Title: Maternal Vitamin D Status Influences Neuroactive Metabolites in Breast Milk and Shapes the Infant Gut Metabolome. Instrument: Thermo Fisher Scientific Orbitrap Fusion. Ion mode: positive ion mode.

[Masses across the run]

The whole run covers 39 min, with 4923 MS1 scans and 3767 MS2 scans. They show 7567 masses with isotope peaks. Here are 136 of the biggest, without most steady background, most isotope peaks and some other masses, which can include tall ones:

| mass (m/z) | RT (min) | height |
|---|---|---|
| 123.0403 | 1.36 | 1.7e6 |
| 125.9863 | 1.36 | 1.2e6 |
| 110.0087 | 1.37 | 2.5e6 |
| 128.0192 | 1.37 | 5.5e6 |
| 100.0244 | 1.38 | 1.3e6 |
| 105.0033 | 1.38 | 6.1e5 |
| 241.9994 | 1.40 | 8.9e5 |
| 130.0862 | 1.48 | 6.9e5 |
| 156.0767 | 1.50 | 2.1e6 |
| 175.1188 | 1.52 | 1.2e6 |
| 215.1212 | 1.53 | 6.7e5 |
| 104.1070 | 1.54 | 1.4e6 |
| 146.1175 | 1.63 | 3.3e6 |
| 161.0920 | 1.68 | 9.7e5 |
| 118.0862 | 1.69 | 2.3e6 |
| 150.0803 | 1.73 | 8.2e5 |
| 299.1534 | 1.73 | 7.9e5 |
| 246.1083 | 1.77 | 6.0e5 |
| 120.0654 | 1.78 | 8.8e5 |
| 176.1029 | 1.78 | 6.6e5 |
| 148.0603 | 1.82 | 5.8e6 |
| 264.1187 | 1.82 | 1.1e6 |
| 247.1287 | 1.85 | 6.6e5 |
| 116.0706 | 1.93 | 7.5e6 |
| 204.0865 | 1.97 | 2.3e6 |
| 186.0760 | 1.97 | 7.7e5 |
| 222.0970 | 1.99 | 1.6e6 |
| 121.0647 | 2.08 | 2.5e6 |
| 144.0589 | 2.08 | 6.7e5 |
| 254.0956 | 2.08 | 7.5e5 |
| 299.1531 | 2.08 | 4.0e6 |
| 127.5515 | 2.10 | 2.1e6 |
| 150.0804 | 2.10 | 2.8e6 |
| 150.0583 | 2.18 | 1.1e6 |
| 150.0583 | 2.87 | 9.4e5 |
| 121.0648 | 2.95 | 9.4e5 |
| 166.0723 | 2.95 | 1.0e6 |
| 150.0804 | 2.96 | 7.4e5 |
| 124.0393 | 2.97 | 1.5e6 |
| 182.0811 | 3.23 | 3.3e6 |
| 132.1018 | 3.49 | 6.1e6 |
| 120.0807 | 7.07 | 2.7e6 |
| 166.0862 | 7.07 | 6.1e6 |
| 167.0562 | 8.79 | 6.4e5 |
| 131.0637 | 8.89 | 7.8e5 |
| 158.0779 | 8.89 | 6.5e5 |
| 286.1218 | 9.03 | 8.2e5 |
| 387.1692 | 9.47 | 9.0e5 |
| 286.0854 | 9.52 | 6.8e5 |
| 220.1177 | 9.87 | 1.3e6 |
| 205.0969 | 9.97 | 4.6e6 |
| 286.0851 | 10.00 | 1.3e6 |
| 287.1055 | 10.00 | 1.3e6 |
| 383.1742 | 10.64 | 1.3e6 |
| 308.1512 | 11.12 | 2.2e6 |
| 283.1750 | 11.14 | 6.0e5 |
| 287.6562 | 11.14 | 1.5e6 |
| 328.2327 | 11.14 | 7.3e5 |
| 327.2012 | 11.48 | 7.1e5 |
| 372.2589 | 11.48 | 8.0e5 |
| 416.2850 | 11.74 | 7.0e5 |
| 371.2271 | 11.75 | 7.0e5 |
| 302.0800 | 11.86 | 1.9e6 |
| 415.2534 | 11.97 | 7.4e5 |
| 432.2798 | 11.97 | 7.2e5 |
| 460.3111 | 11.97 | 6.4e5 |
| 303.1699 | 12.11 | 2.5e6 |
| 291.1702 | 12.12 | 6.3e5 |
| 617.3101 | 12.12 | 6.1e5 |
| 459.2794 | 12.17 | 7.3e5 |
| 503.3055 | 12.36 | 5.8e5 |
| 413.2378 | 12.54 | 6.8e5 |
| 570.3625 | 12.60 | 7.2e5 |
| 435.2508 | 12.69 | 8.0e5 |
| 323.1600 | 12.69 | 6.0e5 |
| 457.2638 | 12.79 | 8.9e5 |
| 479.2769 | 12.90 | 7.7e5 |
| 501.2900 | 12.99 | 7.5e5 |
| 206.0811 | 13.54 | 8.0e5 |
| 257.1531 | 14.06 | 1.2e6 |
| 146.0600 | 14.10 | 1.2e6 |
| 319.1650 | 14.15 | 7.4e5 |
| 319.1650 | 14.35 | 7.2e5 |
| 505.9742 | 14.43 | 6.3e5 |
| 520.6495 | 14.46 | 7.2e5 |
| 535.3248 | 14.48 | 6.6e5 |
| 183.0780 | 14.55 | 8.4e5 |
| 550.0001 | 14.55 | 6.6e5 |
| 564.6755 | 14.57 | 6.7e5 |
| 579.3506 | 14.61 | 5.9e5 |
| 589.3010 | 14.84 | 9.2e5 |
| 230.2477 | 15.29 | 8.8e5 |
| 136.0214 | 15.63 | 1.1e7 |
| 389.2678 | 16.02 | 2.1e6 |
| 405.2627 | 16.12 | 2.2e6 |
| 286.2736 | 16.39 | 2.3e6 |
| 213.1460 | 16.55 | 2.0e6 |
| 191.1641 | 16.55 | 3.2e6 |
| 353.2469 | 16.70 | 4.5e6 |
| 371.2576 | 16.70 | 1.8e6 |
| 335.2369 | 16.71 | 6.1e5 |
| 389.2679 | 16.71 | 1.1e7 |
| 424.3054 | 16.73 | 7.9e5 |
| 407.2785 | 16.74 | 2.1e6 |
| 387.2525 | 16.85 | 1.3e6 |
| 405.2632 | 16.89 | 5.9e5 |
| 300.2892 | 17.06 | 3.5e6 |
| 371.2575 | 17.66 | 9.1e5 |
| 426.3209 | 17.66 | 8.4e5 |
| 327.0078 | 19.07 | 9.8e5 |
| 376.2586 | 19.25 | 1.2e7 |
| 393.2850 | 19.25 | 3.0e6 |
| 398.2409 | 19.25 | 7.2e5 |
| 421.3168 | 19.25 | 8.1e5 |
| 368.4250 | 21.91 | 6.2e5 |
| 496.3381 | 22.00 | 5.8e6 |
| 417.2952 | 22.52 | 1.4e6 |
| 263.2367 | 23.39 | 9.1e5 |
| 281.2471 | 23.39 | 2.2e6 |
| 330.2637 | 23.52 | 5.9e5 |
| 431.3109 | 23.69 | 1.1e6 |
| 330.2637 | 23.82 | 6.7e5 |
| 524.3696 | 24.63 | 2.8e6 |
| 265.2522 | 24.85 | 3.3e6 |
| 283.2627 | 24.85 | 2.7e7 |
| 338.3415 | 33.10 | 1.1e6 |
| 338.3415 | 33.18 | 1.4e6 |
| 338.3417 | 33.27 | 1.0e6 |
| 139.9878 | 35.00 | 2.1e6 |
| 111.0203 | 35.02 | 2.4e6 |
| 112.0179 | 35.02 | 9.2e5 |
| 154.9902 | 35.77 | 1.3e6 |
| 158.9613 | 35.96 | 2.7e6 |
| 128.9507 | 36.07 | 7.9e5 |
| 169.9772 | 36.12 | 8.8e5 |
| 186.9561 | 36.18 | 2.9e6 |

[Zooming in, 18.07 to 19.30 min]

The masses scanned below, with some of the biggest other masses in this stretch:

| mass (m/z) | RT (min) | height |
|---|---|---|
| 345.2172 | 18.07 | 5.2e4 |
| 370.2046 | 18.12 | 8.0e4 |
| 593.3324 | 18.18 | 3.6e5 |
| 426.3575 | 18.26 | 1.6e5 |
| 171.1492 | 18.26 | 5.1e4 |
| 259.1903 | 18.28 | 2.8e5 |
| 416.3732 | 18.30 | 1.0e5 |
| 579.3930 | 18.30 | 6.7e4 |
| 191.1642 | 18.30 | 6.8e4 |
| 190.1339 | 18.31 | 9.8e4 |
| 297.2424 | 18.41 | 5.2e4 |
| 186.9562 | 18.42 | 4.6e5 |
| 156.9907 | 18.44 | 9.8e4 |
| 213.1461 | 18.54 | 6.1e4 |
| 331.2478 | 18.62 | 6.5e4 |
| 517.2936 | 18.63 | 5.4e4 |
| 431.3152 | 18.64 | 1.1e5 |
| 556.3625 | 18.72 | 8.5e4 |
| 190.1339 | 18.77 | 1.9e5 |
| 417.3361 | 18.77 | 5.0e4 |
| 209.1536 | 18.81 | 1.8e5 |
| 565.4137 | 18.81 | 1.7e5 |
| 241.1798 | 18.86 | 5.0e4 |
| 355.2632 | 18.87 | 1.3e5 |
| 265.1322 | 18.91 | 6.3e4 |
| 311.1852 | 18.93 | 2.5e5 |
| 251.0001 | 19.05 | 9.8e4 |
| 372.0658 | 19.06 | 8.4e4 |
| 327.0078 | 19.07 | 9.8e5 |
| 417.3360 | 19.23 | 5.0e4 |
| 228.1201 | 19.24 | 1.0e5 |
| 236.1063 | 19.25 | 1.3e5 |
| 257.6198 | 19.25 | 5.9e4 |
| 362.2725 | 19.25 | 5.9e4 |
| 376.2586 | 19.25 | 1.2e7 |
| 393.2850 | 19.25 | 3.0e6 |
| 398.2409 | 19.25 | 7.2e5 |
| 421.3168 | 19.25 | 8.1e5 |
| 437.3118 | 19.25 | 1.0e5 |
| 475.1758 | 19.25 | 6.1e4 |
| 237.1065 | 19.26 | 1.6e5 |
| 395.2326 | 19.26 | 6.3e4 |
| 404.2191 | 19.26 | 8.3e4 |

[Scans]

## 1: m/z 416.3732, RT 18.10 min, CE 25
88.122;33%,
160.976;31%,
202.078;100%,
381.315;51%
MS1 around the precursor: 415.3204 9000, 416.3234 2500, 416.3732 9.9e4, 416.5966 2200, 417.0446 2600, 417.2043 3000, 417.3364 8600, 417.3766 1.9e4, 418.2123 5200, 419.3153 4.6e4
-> Best ion formula, uncertain: C24H50NO4+. Much of the strong signal is not assigned to this ion.

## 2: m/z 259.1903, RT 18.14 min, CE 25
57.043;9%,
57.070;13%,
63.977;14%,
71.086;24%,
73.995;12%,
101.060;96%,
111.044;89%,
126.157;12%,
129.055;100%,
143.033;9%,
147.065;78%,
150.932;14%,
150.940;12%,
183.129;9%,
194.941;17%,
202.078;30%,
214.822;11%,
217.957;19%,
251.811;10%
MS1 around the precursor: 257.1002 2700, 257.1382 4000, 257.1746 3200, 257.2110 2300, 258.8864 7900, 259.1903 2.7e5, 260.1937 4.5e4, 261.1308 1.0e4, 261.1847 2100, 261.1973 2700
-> Best ion formula, uncertain: C14H27O4+. This ion alone may not settle the call. Estimated probability 0.63.
Peak formulas, by exact mass:
- 57.070 = C4H9+
- 71.086 = C5H11+
- 101.060 = C5H9O2+
- 111.044 = C6H7O2+
- 129.055 = C6H9O3+
- 147.065 = C6H11O4+

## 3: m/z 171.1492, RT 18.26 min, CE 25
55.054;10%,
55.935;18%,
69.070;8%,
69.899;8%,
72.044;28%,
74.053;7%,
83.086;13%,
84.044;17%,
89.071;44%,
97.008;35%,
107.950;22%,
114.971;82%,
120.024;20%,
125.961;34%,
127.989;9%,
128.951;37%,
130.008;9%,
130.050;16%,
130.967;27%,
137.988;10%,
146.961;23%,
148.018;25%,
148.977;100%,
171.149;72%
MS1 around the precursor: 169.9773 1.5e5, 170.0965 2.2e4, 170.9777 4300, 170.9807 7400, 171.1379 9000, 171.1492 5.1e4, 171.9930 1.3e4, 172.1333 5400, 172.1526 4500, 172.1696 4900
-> Best ion formula, uncertain: C9H19N2O+. Much of the strong signal is not assigned to this ion.

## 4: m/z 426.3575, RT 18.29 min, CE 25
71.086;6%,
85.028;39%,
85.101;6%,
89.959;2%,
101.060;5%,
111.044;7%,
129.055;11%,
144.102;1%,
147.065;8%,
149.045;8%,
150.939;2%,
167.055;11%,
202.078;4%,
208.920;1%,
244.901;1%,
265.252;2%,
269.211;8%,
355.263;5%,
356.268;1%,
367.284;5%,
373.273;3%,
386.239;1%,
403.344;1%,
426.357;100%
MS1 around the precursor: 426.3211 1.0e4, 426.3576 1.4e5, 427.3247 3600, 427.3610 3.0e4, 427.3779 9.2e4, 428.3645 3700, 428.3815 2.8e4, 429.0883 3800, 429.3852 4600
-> CAR 18:1, C25H47NO4, [M+H]+; acylcarnitine by its class-specific fragments.
Peak formulas, by exact mass:
- 71.086 = C5H11+
- 85.028 = C4H5O2+
- 85.101 = C6H13+
- 101.060 = C5H9O2+
- 111.044 = C6H7O2+
- 129.055 = C6H9O3+
- 147.065 = C6H11O4+
- 265.252 = C18H33O+
- 269.211 = C16H29O3+
- 367.284 = C22H39O4+
- 426.357 = C25H48NO4+ (precursor)

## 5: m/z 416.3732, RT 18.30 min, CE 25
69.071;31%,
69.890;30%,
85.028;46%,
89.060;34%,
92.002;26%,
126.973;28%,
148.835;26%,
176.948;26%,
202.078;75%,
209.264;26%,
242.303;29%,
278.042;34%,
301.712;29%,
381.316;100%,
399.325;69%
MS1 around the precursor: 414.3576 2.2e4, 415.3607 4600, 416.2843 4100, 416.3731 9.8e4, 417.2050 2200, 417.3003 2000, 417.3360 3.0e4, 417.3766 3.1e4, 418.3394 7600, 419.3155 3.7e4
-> Best ion formula, uncertain: C24H50NO4+. This scan alone may not settle the call. Much of the strong signal is not assigned to this ion.

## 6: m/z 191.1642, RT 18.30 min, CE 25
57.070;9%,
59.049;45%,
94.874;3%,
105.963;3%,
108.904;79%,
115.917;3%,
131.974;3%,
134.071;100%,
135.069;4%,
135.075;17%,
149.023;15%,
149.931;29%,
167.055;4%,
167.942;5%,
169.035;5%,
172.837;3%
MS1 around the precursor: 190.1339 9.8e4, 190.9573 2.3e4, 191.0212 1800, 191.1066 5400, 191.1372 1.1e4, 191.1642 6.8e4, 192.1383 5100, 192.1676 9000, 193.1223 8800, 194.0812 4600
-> Best ion formula, uncertain: C10H23O3+. The call may need more than this one scan. Much of the strong signal is not assigned to this ion.

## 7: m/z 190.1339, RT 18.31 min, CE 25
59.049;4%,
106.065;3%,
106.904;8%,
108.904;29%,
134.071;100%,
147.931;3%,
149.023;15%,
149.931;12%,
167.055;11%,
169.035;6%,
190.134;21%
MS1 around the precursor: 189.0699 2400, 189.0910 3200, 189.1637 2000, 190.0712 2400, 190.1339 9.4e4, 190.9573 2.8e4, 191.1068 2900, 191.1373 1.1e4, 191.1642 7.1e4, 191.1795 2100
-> Neutral losses: C4H8 to 134.071. Fragments with one fitting formula: 134.071 C7H8N3+. Tentative formulas, best first: C11H16N3+, score 0.09.

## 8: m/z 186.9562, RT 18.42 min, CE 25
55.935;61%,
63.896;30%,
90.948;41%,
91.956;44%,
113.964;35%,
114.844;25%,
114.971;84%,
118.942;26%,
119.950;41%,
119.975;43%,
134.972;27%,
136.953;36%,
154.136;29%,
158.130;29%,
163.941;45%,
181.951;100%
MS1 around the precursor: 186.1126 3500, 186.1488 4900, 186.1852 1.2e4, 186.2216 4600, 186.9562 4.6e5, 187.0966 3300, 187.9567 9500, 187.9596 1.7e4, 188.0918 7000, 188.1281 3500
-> Reads as inorganic or metal-containing ion. Estimated probability 0.80.

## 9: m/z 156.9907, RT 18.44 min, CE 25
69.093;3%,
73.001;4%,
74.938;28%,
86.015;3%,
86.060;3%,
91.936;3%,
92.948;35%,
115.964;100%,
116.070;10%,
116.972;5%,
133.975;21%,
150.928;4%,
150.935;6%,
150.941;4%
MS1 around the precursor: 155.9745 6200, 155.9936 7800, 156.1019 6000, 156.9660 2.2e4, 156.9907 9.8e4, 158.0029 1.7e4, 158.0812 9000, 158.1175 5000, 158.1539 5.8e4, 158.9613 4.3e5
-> Reads as inorganic or metal-containing ion. Estimated probability 0.80.

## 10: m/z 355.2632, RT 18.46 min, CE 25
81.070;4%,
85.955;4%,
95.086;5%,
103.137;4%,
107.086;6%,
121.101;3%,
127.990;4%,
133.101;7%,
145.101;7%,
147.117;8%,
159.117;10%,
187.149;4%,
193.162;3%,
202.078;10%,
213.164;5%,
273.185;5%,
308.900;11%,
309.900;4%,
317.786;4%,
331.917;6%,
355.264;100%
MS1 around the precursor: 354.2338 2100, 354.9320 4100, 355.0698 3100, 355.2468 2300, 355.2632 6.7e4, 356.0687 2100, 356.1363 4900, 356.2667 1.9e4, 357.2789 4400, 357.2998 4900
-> Best ion formula, uncertain: C24H35O2+. Estimated probability 0.70.
Peak formulas, by exact mass:
- 81.070 = C6H9+
- 95.086 = C7H11+
- 107.086 = C8H11+
- 121.101 = C9H13+
- 133.101 = C10H13+
- 145.101 = C11H13+
- 147.117 = C11H15+
- 159.117 = C12H15+
- 187.149 = C14H19+
- 213.164 = C16H21+
- 273.185 = C18H25O2+
- 355.264 = C24H35O2+ (precursor)

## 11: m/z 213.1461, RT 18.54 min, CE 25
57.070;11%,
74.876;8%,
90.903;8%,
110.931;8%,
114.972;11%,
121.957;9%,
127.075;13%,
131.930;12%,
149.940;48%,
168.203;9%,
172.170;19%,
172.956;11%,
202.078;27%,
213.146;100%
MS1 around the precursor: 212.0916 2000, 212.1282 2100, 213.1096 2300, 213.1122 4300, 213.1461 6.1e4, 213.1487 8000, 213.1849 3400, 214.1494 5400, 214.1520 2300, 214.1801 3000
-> Fragments with one fitting formula: 57.070 C4H9+.

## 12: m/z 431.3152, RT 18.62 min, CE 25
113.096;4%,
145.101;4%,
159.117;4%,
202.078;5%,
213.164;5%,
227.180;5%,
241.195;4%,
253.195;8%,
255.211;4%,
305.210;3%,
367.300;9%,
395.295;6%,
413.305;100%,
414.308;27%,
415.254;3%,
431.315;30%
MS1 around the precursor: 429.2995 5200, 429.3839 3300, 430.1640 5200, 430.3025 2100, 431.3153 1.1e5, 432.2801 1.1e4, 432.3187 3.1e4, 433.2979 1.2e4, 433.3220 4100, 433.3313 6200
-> The ion is C27H43O4+. Estimated probability 0.98. Class: Steroids and steroid derivatives.
Peak formulas, by exact mass:
- 145.101 = C11H13+
- 159.117 = C12H15+
- 213.164 = C16H21+
- 227.180 = C17H23+
- 241.195 = C18H25+
- 253.195 = C19H25+
- 367.300 = C26H39O+
- 395.295 = C27H39O2+
- 413.305 = C27H41O3+
- 431.315 = C27H43O4+ (precursor)

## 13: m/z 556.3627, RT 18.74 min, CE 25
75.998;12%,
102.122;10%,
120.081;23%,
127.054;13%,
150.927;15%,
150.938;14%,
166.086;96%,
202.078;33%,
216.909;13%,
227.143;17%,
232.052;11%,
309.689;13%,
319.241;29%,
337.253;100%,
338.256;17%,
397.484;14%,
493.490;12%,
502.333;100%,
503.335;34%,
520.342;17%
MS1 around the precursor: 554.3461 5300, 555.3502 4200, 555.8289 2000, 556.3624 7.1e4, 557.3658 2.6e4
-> Likely Phe-CA, CC(CCC(=O)NC(Cc1ccccc1)C(=O)O)C1CCC2C3C(O)CC4CC(O)CCC4(C)C3CC(O)C12C or a close isomer (C33H49NO6, [M+H]+). Estimated probability 0.73. Class: Steroids and steroid derivatives.
Peak formulas, by exact mass:
- 120.081 = C8H10N+
- 127.054 = C10H7+
- 166.086 = C9H12NO2+
- 227.143 = C16H19O+
- 319.241 = C24H31+
- 337.253 = C24H33O+
- 502.333 = C33H44NO3+
- 520.342 = C33H46NO4+
Chance of each structure for C33H49NO6 [M+H]+:
- Phe-CA, CC(CCC(=O)NC(Cc1ccccc1)C(=O)O)C1CCC2C3C(O)CC4CC(O)CCC4(C)C3CC(O)C12C (0.31)
- CCOC(=O)c1ccc(NC(=O)CCC(C)C2CCC3C4C(O)CC5CC(O)CCC5(C)C4CC(O)C23C)cc1 (0.05)
- COC(=O)C(NC(=O)CCC(C)C1CCC2C3C(O)CC4CC(O)CCC4(C)C3CC(O)C12C)c1ccccc1 (0.05)
- CCOC(=O)c1cccc(NC(=O)CCC(C)C2CCC3C4C(O)CC5CC(O)CCC5(C)C4CC(O)C23C)c1 (0.05)
- not listed (0.54)

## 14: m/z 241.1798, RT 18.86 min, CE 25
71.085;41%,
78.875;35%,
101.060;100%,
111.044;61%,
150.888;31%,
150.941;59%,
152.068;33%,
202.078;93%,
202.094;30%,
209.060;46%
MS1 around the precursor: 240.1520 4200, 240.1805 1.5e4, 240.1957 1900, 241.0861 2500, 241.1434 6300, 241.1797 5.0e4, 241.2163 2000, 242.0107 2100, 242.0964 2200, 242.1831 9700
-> The ion is C14H25O3+. This scan alone may not settle the call. Much of the strong signal is not assigned to this ion.

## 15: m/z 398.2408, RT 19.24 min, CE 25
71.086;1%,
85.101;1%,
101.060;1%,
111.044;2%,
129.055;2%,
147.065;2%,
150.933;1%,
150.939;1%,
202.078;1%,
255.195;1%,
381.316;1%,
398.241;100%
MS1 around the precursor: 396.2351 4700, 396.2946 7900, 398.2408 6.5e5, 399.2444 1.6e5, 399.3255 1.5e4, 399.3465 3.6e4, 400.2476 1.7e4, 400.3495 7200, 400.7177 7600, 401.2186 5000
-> [M+Na]+ of C21H33N3O3; best candidate, uncertain: CC(C)(C)C(=O)Nc1cc(NC(=O)C(C)(C)C)cc(NC(=O)C(C)(C)C)c1. Estimated probability 0.61. Class: Benzene and substituted derivatives. This ion alone may not settle the call.
Peak formulas, by exact mass:
- 71.086 = C5H11+
- 85.101 = C6H13+
- 101.060 = C5H9O2+
- 111.044 = C6H7O2+
- 129.055 = C6H9O3+
- 255.195 = C15H27O3+
- 398.241 = C21H33N3NaO3+ (precursor)

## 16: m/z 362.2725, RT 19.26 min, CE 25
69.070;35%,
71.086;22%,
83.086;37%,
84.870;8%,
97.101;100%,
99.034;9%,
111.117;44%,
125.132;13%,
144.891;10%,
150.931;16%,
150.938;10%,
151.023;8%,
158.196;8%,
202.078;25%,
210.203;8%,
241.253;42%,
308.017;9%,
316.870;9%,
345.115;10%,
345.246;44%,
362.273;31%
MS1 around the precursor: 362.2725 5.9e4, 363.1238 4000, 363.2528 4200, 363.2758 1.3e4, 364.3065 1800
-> The ion is C19H40NO3S+. Estimated probability 0.91. Class: Carboxylic acids and derivatives.
Peak formulas, by exact mass:
- 69.070 = C5H9+
- 71.086 = C5H11+
- 83.086 = C6H11+
- 97.101 = C7H13+
- 111.117 = C8H15+
- 125.132 = C9H17+
- 241.253 = C16H33O+
- 345.246 = C19H37O3S+
- 362.273 = C19H40NO3S+ (precursor)

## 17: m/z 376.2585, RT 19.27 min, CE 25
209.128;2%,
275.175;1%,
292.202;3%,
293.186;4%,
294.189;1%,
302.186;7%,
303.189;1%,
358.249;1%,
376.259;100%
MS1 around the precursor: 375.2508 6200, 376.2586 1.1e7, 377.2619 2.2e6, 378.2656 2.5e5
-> Elutes with scan 15, and the two masses fit one molecule, C21H33N3O3, as [M+Na]+ there and [M+H]+ here. So this ion is probably C21H34N3O3+.
Peak formulas, by exact mass:
- 209.128 = C11H17N2O2+
- 275.175 = C16H23N2O2+
- 292.202 = C16H26N3O2+
- 293.186 = C16H25N2O3+
- 302.186 = C17H24N3O2+
- 358.249 = C21H32N3O2+
- 376.259 = C21H34N3O3+ (precursor)

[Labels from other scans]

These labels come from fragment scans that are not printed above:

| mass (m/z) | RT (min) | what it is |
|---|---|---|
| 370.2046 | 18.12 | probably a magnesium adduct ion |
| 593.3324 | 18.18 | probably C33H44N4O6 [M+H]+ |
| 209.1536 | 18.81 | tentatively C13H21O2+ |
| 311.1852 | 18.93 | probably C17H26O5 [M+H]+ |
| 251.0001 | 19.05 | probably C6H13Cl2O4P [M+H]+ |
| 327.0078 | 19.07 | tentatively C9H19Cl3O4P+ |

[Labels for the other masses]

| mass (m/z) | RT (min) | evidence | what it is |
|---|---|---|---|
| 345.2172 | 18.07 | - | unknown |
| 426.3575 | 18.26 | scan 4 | CAR 18:1, C25H47NO4 [M+H]+ |
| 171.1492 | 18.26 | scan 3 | tentatively C9H19N2O+ (the spectrum may be mixed) |
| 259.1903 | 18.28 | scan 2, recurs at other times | tentatively C14H27O4+ (perhaps background, or a peak's tail) |
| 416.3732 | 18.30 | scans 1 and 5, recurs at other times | tentatively C24H50NO4+ (the spectrum may be mixed) (perhaps background, or a peak's tail) |
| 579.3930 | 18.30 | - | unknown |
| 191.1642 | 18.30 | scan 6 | tentatively C10H23O3+ (the spectrum may be mixed) |
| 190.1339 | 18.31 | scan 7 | unknown |
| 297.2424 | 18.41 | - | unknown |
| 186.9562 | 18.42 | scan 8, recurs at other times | probably an inorganic or metal-containing ion (perhaps background, or a peak's tail) |
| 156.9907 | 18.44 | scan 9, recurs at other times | probably an inorganic or metal-containing ion (perhaps background, or a peak's tail) |
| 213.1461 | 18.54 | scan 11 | unknown |
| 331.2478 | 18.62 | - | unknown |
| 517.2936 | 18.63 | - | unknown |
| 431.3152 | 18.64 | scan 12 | C27H43O4+ |
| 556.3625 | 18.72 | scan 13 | likely Phe-CA or an isomer, C33H49NO6 [M+H]+ |
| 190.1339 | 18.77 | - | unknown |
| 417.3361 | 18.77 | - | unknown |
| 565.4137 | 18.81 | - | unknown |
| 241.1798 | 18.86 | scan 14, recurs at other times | probably C14H25O3+ (the spectrum may be mixed) (perhaps background, or a peak's tail) |
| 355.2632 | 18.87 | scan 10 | tentatively C24H35O2+ |
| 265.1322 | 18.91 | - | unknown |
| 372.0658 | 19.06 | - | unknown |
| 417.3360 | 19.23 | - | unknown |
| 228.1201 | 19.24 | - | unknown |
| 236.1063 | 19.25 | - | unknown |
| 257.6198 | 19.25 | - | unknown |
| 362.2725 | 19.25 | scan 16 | C19H40NO3S+ |
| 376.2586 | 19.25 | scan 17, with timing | probably [M+H]+ of the molecule that gives 398.2409 (C21H33N3O3), usually a lab contaminant |
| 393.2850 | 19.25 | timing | probably [M+NH4]+ of the molecule that gives 398.2409 (C21H33N3O3), usually a lab contaminant |
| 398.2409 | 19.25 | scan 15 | tentatively CC(C)(C)C(=O)Nc1cc(NC(=O)C(C)(C)C)cc(NC(=O)C(C)(C)C)c1, C21H33N3O3 [M+Na]+, usually a lab contaminant |
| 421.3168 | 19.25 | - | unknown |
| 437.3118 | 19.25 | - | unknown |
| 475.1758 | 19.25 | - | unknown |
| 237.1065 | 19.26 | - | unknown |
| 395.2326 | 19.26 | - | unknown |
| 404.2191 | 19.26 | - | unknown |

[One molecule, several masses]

- At 19.25 min, 3 masses probably come from one molecule, tentatively CC(C)(C)C(=O)Nc1cc(NC(=O)C(C)(C)C)cc(NC(=O)C(C)(C)C)c1 (C21H33N3O3), usually a lab contaminant: 398.2409 [M+Na]+, 376.2586 [M+H]+ and 393.2850 [M+NH4]+.